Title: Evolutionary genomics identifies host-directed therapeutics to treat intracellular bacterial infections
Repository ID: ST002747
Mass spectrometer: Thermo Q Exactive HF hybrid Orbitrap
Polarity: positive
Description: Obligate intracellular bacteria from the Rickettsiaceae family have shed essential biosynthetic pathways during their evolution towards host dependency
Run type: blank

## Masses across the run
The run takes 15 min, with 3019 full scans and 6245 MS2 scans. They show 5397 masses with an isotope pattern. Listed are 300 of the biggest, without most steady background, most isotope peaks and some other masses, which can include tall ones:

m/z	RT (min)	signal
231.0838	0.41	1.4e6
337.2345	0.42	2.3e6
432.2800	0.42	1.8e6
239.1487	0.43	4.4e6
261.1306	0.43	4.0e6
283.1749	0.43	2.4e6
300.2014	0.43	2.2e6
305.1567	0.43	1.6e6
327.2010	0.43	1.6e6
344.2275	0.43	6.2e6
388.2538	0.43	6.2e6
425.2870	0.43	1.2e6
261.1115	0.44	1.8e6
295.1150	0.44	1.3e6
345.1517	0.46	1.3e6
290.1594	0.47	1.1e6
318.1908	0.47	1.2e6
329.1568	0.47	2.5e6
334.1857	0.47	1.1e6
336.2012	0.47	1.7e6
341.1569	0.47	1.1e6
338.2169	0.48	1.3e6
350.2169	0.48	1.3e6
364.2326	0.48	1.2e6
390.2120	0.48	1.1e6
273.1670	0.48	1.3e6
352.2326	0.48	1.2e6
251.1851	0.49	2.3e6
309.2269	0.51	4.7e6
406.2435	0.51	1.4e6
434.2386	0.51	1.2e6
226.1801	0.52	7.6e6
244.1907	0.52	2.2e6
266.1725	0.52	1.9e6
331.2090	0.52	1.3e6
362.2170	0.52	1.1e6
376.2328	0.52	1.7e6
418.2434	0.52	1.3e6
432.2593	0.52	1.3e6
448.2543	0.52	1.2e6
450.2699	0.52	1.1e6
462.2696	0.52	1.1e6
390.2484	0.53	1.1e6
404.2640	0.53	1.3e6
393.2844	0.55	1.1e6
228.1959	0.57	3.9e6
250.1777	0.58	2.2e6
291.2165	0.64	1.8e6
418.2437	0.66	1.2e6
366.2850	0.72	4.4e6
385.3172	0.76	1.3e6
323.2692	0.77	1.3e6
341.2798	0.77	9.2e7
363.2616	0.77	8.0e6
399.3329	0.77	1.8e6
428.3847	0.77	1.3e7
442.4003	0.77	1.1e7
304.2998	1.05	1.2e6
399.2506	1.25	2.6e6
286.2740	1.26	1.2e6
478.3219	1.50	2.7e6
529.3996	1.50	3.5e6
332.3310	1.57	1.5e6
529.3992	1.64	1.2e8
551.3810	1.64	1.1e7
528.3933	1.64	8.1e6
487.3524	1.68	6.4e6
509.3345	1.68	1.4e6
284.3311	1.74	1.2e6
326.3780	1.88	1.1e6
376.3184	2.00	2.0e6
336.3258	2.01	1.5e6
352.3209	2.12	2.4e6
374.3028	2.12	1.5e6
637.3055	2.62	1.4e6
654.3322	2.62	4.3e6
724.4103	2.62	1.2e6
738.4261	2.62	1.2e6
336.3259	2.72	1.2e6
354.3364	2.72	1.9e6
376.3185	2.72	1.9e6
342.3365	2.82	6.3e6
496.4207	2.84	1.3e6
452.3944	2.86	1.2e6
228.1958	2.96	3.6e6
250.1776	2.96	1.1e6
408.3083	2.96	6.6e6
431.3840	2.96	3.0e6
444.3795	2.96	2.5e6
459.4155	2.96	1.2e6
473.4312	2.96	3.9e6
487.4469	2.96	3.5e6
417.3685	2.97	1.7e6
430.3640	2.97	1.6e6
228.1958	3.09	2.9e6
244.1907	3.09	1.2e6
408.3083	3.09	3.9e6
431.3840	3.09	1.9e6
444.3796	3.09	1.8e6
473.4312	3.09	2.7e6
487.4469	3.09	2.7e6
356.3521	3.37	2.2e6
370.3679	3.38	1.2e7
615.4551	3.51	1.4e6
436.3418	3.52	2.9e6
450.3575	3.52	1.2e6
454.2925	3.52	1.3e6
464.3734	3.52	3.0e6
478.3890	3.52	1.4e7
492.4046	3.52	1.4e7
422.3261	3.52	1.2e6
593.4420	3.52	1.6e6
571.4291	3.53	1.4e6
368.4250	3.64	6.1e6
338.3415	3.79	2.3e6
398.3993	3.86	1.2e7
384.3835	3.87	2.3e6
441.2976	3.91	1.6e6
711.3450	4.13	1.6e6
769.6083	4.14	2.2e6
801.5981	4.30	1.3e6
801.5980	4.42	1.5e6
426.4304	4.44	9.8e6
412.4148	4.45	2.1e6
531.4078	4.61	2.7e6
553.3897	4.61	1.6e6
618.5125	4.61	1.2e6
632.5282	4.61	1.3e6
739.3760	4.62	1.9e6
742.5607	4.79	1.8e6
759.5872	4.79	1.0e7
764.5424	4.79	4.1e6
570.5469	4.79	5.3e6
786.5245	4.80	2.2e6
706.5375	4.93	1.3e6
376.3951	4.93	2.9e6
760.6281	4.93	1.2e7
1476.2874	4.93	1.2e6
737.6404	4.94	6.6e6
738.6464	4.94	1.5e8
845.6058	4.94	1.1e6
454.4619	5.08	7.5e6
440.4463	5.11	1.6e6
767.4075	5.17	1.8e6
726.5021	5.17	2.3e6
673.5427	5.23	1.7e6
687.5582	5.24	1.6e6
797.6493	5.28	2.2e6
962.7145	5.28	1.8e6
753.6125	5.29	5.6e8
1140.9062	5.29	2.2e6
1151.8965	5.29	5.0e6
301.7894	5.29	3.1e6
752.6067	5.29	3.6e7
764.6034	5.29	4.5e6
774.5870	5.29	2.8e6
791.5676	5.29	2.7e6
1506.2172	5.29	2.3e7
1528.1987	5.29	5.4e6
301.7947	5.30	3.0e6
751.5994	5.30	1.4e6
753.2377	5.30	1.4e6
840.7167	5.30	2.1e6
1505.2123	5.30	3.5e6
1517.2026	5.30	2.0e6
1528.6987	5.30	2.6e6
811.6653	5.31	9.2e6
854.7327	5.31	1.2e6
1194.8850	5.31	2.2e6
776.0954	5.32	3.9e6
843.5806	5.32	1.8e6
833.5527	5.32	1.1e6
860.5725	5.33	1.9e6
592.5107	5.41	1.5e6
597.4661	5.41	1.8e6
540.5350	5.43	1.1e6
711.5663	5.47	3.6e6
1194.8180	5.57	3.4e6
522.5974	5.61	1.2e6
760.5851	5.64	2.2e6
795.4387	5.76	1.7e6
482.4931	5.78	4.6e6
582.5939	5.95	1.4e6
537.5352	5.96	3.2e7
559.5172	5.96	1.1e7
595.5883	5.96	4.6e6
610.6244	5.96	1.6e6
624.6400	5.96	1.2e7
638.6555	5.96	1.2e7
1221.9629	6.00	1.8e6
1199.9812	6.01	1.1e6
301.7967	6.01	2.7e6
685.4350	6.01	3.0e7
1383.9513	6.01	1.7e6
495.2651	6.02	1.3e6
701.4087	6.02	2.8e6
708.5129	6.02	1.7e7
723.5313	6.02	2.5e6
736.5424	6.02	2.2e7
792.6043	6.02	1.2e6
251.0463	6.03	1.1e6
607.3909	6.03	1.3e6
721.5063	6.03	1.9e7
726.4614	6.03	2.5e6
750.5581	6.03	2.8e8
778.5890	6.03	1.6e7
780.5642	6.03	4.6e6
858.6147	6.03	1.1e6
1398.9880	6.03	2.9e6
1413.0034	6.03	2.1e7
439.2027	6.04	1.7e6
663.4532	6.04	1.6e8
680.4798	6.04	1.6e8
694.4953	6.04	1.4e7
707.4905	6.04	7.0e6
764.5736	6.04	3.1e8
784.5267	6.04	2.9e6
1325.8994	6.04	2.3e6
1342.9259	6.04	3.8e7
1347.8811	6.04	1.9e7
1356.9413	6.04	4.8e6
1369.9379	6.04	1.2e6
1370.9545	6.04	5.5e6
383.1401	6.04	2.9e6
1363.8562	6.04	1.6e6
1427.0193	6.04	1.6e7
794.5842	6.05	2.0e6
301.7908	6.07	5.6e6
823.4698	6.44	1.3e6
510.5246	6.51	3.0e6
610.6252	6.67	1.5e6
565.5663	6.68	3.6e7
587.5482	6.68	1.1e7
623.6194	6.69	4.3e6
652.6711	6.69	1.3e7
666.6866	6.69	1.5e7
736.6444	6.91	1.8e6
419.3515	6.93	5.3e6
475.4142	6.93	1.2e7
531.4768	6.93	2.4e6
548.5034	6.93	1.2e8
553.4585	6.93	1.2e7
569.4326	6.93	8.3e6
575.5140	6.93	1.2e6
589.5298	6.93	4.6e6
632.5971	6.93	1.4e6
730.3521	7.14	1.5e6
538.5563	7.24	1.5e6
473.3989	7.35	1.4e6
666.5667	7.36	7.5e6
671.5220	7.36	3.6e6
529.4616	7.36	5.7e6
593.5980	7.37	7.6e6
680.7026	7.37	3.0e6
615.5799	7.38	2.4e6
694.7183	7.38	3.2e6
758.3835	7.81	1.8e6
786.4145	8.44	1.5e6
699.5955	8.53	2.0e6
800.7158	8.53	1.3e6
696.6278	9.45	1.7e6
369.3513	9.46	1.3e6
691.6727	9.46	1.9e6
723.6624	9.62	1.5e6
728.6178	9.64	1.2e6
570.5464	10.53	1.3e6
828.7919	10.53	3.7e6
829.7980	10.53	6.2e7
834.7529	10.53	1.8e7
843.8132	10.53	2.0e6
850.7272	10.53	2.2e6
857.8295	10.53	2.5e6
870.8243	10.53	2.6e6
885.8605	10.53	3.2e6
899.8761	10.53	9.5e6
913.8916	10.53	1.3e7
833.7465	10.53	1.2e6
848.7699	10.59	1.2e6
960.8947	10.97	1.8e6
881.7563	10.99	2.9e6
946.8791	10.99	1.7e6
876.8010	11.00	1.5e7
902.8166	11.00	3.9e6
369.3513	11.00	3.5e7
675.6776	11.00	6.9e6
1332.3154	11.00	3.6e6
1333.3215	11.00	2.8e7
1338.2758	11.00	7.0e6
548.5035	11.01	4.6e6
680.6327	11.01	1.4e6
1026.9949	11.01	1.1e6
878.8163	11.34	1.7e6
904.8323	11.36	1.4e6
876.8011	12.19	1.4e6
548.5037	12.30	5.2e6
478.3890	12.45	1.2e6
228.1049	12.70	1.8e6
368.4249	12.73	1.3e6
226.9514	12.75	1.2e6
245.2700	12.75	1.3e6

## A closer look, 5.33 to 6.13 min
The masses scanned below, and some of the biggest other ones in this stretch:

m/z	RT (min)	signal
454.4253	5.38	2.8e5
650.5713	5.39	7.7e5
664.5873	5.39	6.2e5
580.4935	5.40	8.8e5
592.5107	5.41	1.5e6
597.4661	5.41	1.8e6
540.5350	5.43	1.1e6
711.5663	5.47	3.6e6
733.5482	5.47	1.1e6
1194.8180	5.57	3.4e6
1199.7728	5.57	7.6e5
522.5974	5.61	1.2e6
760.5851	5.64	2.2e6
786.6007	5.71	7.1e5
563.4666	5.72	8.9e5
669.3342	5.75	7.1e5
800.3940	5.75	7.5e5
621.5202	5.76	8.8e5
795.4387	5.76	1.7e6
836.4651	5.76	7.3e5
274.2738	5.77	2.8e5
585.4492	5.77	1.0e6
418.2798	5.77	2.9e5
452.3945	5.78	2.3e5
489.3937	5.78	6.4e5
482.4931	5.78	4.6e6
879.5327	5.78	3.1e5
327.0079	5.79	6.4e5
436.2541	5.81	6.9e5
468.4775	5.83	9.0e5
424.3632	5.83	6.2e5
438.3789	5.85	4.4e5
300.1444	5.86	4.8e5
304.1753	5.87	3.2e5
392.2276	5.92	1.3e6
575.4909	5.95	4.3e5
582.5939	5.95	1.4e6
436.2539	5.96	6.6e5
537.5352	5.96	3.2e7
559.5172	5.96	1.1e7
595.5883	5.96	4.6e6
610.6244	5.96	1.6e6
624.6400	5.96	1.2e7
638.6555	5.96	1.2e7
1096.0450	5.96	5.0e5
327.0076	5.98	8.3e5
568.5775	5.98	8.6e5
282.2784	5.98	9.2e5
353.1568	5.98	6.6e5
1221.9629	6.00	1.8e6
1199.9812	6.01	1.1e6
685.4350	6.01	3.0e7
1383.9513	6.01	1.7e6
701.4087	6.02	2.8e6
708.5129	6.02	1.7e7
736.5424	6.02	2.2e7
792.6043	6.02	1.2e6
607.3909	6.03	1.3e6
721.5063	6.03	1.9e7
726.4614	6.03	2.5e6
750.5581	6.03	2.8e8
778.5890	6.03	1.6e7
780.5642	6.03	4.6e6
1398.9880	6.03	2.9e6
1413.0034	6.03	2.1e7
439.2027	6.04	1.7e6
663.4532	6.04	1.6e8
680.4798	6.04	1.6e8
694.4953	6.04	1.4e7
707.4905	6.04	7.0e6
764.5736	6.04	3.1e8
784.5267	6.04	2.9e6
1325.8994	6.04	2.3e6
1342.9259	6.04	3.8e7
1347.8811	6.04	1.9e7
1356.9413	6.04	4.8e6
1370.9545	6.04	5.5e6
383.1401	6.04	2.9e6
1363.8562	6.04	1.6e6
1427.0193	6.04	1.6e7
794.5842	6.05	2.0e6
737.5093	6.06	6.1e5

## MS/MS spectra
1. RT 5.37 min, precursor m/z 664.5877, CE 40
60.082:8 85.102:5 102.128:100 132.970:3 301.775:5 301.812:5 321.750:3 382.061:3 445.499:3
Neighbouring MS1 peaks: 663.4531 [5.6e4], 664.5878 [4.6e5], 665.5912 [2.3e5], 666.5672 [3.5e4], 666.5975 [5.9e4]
Ion formula probably C41H78NO5+. (p = 0.54).
Annotated peaks: m/z 102.128 C6H16N+; m/z 85.102 C6H13+; m/z 60.082 C3H10N+

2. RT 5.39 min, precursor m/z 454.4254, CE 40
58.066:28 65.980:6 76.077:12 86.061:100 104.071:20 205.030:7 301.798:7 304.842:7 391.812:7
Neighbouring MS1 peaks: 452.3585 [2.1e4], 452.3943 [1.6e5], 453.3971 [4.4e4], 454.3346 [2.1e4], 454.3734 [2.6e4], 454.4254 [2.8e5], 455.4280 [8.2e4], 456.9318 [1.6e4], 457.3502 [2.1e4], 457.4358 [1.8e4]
Likely formula C28H55NO3 ([M+H]+, ion C28H56NO3+). (p = 0.94). Class: Carboxylic acids and derivatives.
Chance of each structure for C28H55NO3 [M+H]+: CCCCCCCCCCCCCCCCCCCCCCCC(=O)NCCCC(=O)O (in silico): 0.16; other: 0.84
Annotated peaks: m/z 104.071 C4H10NO2+; m/z 86.061 C4H8NO+; m/z 76.077 C3H10NO+; m/z 58.066 C3H8N+

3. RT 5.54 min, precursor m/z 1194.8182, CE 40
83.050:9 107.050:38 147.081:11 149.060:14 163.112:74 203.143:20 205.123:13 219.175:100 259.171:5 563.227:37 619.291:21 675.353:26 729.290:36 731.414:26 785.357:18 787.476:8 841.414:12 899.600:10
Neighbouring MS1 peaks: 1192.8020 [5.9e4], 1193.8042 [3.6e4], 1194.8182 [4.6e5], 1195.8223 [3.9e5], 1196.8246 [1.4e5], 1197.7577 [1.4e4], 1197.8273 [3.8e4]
[M+NH4]+ of C73H108O12, probably Antioxidant 1010, CC(C)(C)c1cc(CCC(=O)OCC(COC(=O)CCc2cc(C(C)(C)C)c(O)c(C(C)(C)C)c2)(COC(=O)CCc2cc(C(C)(C)C)c(O)c(C(C)(C)C)c2)COC(=O)CCc2cc(C(C)(C)C)c(O)c(C(C)(C)C)c2)cc(C(C)(C)C)c1O. (p = 0.85).
Chance of each structure for C73H108O12 [M+NH4]+: Antioxidant 1010, CC(C)(C)c1cc(CCC(=O)OCC(COC(=O)CCc2cc(C(C)(C)C)c(O)c(C(C)(C)C)c2)(COC(=O)CCc2cc(C(C)(C)C)c(O)c(C(C)(C)C)c2)COC(=O)CCc2cc(C(C)(C)C)c(O)c(C(C)(C)C)c2)cc(C(C)(C)C)c1O: 0.85; other: 0.15
Annotated peaks: m/z 785.357 C45H53O12+; m/z 259.171 C17H23O2+; m/z 219.175 C15H23O+ from *Cc1cc(C(C)(C)C)c(O)c(C(C)(C)C)c1; m/z 205.123 C13H17O2+; m/z 163.112 C11H15O+; m/z 149.060 C9H9O2+; m/z 147.081 C10H11O+; m/z 107.050 C7H7O+ hydroxybenzyl; m/z 83.050 C5H7O+

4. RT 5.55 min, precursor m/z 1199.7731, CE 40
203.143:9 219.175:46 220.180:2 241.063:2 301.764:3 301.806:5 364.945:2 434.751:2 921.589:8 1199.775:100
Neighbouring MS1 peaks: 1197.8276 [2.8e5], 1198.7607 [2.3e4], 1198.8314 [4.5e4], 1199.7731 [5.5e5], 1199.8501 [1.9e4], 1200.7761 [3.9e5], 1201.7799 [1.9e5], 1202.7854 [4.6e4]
Appears at about the same time as scan 3, and the two masses fit one molecule, C73H108O12, as [M+NH4]+ there and [M+Na]+ here. C73H108O12, seen as [M+Na]+; assigned to Antioxidant 1010, CC(C)(C)c1cc(CCC(=O)OCC(COC(=O)CCc2cc(C(C)(C)C)c(O)c(C(C)(C)C)c2)(COC(=O)CCc2cc(C(C)(C)C)c(O)c(C(C)(C)C)c2)COC(=O)CCc2cc(C(C)(C)C)c(O)c(C(C)(C)C)c2)cc(C(C)(C)C)c1O. (p = 0.93).
Chance of each structure for C73H108O12 [M+Na]+: Antioxidant 1010, CC(C)(C)c1cc(CCC(=O)OCC(COC(=O)CCc2cc(C(C)(C)C)c(O)c(C(C)(C)C)c2)(COC(=O)CCc2cc(C(C)(C)C)c(O)c(C(C)(C)C)c2)COC(=O)CCc2cc(C(C)(C)C)c(O)c(C(C)(C)C)c2)cc(C(C)(C)C)c1O: 0.93; other: 0.07
Annotated peaks: m/z 1199.775 C73H108NaO12+ (precursor); m/z 921.589 C56H82NaO9+; m/z 219.175 C15H23O+ from *Cc1cc(C(C)(C)C)c(O)c(C(C)(C)C)c1; m/z 203.143 C14H19O+

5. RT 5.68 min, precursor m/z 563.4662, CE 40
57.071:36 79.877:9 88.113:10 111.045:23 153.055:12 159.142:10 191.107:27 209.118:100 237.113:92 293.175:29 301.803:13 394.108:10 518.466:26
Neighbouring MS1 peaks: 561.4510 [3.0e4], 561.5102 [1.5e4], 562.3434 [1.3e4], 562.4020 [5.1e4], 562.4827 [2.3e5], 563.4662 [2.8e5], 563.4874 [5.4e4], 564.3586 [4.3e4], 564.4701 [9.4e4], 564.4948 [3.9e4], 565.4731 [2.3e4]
Likely formula C35H62O5 ([M+H]+, ion C35H63O5+). (p = 0.92).
Annotated peaks: m/z 237.113 C13H17O4+; m/z 209.118 C12H17O3+; m/z 191.107 C12H15O2+; m/z 153.055 C8H9O3+; m/z 111.045 C6H7O2+; m/z 57.071 C4H9+

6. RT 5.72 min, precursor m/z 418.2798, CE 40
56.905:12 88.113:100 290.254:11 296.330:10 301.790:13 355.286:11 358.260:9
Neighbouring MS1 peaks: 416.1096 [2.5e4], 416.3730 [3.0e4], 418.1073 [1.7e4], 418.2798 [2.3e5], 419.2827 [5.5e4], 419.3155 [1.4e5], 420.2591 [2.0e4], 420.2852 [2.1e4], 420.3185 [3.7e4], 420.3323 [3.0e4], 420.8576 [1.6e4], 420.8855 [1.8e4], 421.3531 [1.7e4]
Low-mass fragments fit 88.113 C5H14N+. Tentative formulas, best first: C21H40NO7+, score 0.50.

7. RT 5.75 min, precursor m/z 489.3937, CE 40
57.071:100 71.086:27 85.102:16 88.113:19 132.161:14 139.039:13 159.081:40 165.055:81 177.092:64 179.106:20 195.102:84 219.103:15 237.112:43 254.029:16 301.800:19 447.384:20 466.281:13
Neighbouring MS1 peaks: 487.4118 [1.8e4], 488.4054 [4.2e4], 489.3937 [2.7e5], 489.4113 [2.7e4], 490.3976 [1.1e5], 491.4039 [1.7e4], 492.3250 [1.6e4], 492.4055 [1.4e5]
Composition C31H53O4+; not identified further. (p = 0.95).
Annotated peaks: m/z 219.103 C13H15O3+; m/z 195.102 C11H15O3+; m/z 177.092 C11H13O2+; m/z 165.055 C9H9O3+; m/z 159.081 C11H11O+; m/z 139.039 C7H7O3+; m/z 85.102 C6H13+; m/z 71.086 C5H11+; m/z 57.071 C4H9+

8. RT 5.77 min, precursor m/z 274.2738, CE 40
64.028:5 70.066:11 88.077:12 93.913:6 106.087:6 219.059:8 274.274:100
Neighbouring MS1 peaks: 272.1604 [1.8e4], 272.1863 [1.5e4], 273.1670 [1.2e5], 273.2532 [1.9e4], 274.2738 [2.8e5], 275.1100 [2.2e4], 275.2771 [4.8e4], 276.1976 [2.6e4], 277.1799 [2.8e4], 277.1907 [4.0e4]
Composition C16H36NO2+; not identified further. (p = 1.00).
Annotated peaks: m/z 274.274 C16H36NO2+ (precursor); m/z 106.087 C4H12NO2+; m/z 88.077 C4H10NO+; m/z 70.066 C4H8N+

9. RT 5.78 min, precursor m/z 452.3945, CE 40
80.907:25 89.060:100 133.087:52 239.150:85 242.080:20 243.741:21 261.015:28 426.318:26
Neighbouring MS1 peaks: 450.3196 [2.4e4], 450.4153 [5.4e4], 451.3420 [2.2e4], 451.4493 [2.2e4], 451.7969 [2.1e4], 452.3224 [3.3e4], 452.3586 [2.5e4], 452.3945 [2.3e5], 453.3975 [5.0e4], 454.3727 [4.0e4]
Likely formula C24H50O6 ([M+NH4]+, ion C24H54NO6+). (p = 0.93). Class: Organooxygen compounds.
Annotated peaks: m/z 239.150 C10H23O6+

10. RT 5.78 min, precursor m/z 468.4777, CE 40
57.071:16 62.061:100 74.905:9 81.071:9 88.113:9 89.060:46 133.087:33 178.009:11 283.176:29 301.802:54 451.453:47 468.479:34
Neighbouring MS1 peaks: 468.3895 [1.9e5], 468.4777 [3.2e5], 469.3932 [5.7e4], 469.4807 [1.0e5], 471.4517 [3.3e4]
Likely formula C30H61NO2 ([M+H]+, ion C30H62NO2+). (p = 0.91). Class: Organonitrogen compounds.
Chance of each structure for C30H61NO2 [M+H]+: NAE 28:0, CCCCCCCCCCCCCCCCCCCCCCCCCCCC(=O)NCCO: 0.50; other: 0.50
Annotated peaks: m/z 468.479 C30H62NO2+ (precursor); m/z 451.453 C30H59O2+; m/z 88.113 C5H14N+; m/z 81.071 C6H9+; m/z 62.061 C2H8NO+; m/z 57.071 C4H9+

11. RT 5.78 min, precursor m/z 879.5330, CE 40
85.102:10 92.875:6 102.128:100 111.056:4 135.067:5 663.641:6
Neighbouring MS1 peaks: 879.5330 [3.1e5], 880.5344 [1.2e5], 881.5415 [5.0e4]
Low-mass fragments fit 102.128 C6H16N+, 85.102 C6H13+.

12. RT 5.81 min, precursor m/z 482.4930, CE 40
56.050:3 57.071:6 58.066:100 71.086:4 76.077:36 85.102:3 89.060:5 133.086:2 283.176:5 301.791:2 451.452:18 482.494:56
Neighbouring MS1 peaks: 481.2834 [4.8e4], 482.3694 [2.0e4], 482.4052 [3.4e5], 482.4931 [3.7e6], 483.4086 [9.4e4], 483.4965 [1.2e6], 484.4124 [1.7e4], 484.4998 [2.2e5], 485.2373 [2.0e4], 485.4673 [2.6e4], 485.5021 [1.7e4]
Likely formula C31H63NO2 ([M+H]+, ion C31H64NO2+). (p = 0.80).
Annotated peaks: m/z 482.494 C31H64NO2+ (precursor); m/z 76.077 C3H10NO+; m/z 58.066 C3H8N+; m/z 57.071 C4H9+

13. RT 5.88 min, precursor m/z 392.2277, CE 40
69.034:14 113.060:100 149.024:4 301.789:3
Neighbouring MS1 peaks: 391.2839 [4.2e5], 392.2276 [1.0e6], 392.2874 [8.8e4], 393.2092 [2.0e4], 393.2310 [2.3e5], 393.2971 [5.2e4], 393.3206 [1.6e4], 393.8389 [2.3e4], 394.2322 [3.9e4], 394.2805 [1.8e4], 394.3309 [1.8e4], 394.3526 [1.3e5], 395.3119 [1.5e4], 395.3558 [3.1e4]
Tentatively C=C(C)C(=O)OCCOCCOCCOCCOCCOC(=O)C(=C)C or a related isomer (C18H30O8, [M+NH4]+). (p = 0.52).
Chance of each structure for C18H30O8 [M+NH4]+: C=C(C)C(=O)OCCOCCOCCOCCOCCOC(=O)C(=C)C: 0.37; other: 0.63
Annotated peaks: m/z 113.060 C6H9O2+; m/z 69.034 C4H5O+

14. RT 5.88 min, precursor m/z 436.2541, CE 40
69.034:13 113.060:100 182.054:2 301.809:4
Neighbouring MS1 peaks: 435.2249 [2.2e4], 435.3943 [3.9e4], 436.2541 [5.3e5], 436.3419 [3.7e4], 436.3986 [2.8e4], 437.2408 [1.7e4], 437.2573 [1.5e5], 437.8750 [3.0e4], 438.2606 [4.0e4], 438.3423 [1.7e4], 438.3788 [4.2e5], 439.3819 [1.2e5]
Tentatively C=C(C)C(=O)OCCOCCOCCOCCOCCOCCOC(=O)C(=C)C (C20H34O9, [M+NH4]+). (p = 0.68). Class: Carboxylic acids and derivatives.
Chance of each structure for C20H34O9 [M+NH4]+: C=C(C)C(=O)OCCOCCOCCOCCOCCOCCOC(=O)C(=C)C: 0.68; other: 0.32
Annotated peaks: m/z 113.060 C6H9O2+; m/z 69.034 C4H5O+

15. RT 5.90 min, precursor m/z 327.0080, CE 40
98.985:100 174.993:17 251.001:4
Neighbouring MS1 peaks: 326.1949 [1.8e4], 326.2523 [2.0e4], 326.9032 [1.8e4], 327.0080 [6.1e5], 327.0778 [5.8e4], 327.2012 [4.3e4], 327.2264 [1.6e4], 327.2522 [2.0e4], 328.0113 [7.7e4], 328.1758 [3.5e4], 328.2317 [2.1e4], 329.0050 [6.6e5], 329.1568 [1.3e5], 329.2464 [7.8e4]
Ion formula probably C9H19Cl3O4P+.

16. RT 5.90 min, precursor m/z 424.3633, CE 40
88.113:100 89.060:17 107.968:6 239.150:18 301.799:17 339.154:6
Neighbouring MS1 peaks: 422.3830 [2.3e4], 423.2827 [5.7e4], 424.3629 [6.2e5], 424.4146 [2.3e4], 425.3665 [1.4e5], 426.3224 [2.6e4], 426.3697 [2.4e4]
Ion formula probably C22H50NO6+. (p = 0.89). Class: Organooxygen compounds.
Annotated peaks: m/z 239.150 C10H23O6+

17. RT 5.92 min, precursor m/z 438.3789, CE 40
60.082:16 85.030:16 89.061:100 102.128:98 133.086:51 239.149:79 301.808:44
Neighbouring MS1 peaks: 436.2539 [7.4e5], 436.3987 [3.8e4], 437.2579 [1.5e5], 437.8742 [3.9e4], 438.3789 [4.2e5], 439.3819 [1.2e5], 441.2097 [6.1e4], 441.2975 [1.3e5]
Ion formula probably C23H52NO6+. (p = 0.75). Class: Organooxygen compounds.
Annotated peaks: m/z 85.030 C4H5O2+

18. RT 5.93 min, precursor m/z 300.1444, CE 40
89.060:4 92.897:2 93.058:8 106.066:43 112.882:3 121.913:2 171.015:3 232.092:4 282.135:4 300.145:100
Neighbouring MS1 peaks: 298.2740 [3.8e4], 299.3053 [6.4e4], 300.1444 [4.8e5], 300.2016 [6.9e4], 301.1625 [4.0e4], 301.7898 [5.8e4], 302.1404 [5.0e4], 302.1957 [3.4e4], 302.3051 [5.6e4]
Tentative formulas, best first: C14H22NO6+, score 0.90. If right, neutral C14H21NO6, [M+H]+. If C14H22NO6+: fragment formulas: 282.135 C14H20NO5+, 106.066 C7H8N+, 89.060 C4H9O2+.

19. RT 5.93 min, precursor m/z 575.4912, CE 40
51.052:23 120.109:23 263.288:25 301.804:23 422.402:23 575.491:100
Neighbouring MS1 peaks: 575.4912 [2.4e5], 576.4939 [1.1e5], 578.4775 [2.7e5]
Composition C34H68KN2O2+; not identified further. This ion alone may not settle the call.

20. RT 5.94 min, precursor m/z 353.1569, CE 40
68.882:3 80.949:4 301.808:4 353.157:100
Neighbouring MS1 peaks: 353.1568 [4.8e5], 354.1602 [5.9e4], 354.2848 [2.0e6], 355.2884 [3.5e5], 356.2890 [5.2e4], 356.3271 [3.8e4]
Composition C16H26NaO7+; not identified further. This ion alone may not settle the call.

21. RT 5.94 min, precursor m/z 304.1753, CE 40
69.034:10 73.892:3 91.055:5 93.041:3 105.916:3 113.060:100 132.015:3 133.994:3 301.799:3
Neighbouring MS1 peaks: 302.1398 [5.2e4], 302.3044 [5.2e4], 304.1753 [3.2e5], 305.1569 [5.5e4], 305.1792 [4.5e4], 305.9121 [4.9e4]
[M+NH4]+ of C14H22O6, probably C=C(C)C(=O)OCCOCCOCCOC(=O)C(=C)C. (p = 0.74). Class: Carboxylic acids and derivatives.
Chance of each structure for C14H22O6 [M+NH4]+: C=C(C)C(=O)OCCOCCOCCOC(=O)C(=C)C: 0.74; other: 0.26
Annotated peaks: m/z 113.060 C6H9O2+ from *CCOC(=O)C(=C)C; m/z 91.055 C7H7+; m/z 69.034 C4H5O+ from *C(=O)C(=C)C

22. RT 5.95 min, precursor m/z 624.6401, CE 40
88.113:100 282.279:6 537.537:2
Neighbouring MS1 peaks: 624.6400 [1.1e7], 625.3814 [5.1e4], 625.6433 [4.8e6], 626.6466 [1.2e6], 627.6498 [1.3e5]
Low-mass fragments fit 88.113 C5H14N+. Tentative formulas, best first: C39H82N3O2+, score 0.34.

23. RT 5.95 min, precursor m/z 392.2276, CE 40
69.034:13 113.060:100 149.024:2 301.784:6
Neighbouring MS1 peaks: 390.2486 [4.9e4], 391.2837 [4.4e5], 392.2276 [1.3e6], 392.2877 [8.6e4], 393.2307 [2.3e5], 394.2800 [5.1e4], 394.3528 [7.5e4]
Tentatively C=C(C)C(=O)OCCOCCOCCOCCOCCOC(=O)C(=C)C or a related isomer (C18H30O8, [M+NH4]+). (p = 0.52).
Chance of each structure for C18H30O8 [M+NH4]+: C=C(C)C(=O)OCCOCCOCCOCCOCCOC(=O)C(=C)C: 0.37; other: 0.63
Annotated peaks: m/z 113.060 C6H9O2+; m/z 69.034 C4H5O+

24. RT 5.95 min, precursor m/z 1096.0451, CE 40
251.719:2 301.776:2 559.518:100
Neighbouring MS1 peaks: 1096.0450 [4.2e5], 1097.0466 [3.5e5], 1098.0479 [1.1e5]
Elutes with scan 19, and the two masses fit one molecule, C34H68N2O2, as [M+K]+ there and [2M+Na]+ here. So this ion is probably C68H136N4NaO4+.

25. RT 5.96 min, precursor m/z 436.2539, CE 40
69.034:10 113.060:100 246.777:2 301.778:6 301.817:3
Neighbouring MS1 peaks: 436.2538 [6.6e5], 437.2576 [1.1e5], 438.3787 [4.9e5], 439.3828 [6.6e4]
Tentatively C=C(C)C(=O)OCCOCCOCCOCCOCCOCCOC(=O)C(=C)C (C20H34O9, [M+NH4]+). (p = 0.68). Class: Carboxylic acids and derivatives.
Chance of each structure for C20H34O9 [M+NH4]+: C=C(C)C(=O)OCCOCCOCCOCCOCCOCCOC(=O)C(=C)C: 0.68; other: 0.32
Annotated peaks: m/z 113.060 C6H9O2+; m/z 69.034 C4H5O+

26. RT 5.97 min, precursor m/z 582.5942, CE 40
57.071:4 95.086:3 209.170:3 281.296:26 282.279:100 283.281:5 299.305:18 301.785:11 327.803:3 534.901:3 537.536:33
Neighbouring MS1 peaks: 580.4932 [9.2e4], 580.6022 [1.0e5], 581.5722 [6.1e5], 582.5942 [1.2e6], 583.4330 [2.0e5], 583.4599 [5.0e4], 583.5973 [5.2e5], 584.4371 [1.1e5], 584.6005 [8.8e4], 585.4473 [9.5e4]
Ion formula probably C36H76N3O2+. A better scan would help confirm this.

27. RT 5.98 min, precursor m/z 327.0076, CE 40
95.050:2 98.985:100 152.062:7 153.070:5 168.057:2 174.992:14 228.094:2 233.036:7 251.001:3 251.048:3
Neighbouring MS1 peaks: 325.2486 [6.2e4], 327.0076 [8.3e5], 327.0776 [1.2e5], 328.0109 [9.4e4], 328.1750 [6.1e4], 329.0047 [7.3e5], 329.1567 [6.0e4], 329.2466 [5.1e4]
Ion formula probably C9H19Cl3O4P+.

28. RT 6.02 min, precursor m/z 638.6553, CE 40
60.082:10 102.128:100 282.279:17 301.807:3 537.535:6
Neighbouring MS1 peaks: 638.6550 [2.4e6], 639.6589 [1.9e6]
Low-mass fragments fit 102.128 C6H16N+, 60.082 C3H10N+. Tentative formulas, best first: C40H84N3O2+, score 0.20.

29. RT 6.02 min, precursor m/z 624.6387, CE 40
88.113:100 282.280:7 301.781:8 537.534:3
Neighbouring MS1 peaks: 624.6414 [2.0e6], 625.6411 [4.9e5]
Low-mass fragments fit 88.113 C5H14N+. Tentative formulas, best first: C39H82N3O2+, score 0.10.

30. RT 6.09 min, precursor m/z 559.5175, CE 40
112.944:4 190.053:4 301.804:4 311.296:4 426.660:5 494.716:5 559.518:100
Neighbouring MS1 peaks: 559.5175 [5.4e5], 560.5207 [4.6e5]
Comes out with scan 19, and the two masses fit one molecule, C34H68N2O2, as [M+K]+ there and [M+Na]+ here. Without that clue: Likely inorganic or metal-containing ion. (p = 0.65)

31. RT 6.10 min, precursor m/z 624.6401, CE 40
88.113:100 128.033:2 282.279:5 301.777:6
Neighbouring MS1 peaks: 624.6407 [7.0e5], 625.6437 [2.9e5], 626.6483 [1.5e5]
Low-mass fragments fit 88.113 C5H14N+. Tentative formulas, best first: C39H82N3O2+, score 0.22.

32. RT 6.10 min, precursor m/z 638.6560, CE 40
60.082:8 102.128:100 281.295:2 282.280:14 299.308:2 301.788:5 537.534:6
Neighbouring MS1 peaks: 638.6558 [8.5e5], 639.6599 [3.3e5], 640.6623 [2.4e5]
Low-mass fragments fit 102.128 C6H16N+, 60.082 C3H10N+. Tentative formulas, best first: C40H84N3O2+, score 0.33.

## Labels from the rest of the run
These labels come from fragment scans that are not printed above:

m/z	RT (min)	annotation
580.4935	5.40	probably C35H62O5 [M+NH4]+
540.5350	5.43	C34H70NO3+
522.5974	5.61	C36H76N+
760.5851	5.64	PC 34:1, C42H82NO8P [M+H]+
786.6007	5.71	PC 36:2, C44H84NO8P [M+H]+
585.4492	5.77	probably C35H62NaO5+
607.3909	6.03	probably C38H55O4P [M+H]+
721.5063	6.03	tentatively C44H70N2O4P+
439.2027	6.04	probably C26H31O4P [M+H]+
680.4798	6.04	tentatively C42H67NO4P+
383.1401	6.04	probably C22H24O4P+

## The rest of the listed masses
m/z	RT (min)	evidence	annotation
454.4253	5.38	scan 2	probably C28H55NO3 [M+H]+
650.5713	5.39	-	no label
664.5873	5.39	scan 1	tentatively C41H78NO5+
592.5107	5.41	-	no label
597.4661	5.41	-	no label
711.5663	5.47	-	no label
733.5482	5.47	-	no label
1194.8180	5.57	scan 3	likely Antioxidant 1010, C73H108O12 [M+NH4]+, usually a lab contaminant
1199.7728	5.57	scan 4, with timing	probably [M+Na]+ of the molecule that gives 1194.8180 (likely Antioxidant 1010), usually a lab contaminant
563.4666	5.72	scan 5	probably C35H62O5 [M+H]+
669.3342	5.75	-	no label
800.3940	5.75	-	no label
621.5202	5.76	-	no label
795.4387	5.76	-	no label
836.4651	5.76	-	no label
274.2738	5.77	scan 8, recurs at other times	C16H36NO2+ (perhaps background, or a peak's tail)
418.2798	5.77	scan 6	no label
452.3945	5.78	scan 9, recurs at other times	probably C24H50O6 [M+NH4]+ (perhaps background, or a peak's tail)
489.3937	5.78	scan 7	C31H53O4+
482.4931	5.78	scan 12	probably C31H63NO2 [M+H]+
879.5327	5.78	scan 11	no label
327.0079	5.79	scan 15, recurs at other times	tentatively C9H19Cl3O4P+ (perhaps background, or a peak's tail)
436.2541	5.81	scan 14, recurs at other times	tentatively C=C(C)C(=O)OCCOCCOCCOCCOCCOCCOC(=O)C(=C)C, C20H34O9 [M+NH4]+, usually a lab contaminant (perhaps background, or a peak's tail)
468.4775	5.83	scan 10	probably C30H61NO2 [M+H]+
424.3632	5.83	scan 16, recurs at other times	tentatively C22H50NO6+ (perhaps background, or a peak's tail)
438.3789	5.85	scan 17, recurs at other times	tentatively C23H52NO6+ (perhaps background, or a peak's tail)
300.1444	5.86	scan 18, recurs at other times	no label (perhaps background, or a peak's tail)
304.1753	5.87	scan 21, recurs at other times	likely C=C(C)C(=O)OCCOCCOCCOC(=O)C(=C)C, C14H22O6 [M+NH4]+, usually a lab contaminant (perhaps background, or a peak's tail)
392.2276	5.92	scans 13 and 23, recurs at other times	tentatively C=C(C)C(=O)OCCOCCOCCOCCOCCOC(=O)C(=C)C or an isomer, C18H30O8 [M+NH4]+, usually a lab contaminant (perhaps background, or a peak's tail)
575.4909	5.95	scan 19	probably C34H68KN2O2+, which with 537.5352, 559.5172 and 1096.0450 fits [M+K]+ of C34H68N2O2
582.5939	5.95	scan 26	tentatively C36H76N3O2+
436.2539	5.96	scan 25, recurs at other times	tentatively C=C(C)C(=O)OCCOCCOCCOCCOCCOCCOC(=O)C(=C)C, C20H34O9 [M+NH4]+, usually a lab contaminant (perhaps background, or a peak's tail)
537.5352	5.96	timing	probably [M+H]+ of the molecule that gives 575.4909 (C34H68N2O2)
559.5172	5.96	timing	probably [M+Na]+ of the molecule that gives 575.4909 (C34H68N2O2)
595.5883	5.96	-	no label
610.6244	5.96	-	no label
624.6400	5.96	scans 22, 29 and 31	no label
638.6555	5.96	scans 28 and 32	no label
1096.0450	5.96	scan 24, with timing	probably [2M+Na]+ of the molecule that gives 575.4909 (C34H68N2O2)
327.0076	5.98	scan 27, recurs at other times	tentatively C9H19Cl3O4P+ (perhaps background, or a peak's tail)
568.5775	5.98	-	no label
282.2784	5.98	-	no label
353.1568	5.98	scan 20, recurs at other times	probably C16H26NaO7+ (perhaps background, or a peak's tail)
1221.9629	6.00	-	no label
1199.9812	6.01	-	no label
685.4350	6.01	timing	probably [M+Na]+ of the molecule that gives 680.4798 (tentatively C42H63O4P)
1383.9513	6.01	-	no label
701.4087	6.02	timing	probably [M+K]+ of the molecule that gives 680.4798 (tentatively C42H63O4P)
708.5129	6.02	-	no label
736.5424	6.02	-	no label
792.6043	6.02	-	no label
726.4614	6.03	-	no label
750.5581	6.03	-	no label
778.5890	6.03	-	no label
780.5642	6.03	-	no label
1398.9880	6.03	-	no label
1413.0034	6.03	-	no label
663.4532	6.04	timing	probably [M+H]+ of the molecule that gives 680.4798 (tentatively C42H63O4P)
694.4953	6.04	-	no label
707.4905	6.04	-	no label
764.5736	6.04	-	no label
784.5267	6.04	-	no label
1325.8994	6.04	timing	probably [2M+H]+ of the molecule that gives 680.4798 (tentatively C42H63O4P)
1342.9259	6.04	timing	probably [2M+NH4]+ of the molecule that gives 680.4798 (tentatively C42H63O4P)
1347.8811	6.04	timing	probably [2M+Na]+ of the molecule that gives 680.4798 (tentatively C42H63O4P)
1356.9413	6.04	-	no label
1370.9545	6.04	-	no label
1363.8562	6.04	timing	probably [2M+K]+ of the molecule that gives 680.4798 (tentatively C42H63O4P)
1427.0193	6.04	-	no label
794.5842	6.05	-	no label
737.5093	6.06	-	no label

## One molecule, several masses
- At 5.57 min, 2 masses probably come from one molecule, likely Antioxidant 1010 (C73H108O12), usually a lab contaminant: 1194.8180 [M+NH4]+ and 1199.7728 [M+Na]+.
- At 5.95 min, 4 masses probably come from one molecule, C34H68N2O2: 575.4909 [M+K]+, 537.5352 [M+H]+, 559.5172 [M+Na]+ and 1096.0450 [2M+Na]+.
- At 6.04 min, 8 masses probably come from one molecule, C42H63O4P: 680.4798 [M+NH4]+, 663.4532 [M+H]+, 685.4350 [M+Na]+, 701.4087 [M+K]+, 1325.8994 [2M+H]+, 1347.8811 [2M+Na]+, 1342.9259 [2M+NH4]+ and 1363.8562 [2M+K]+.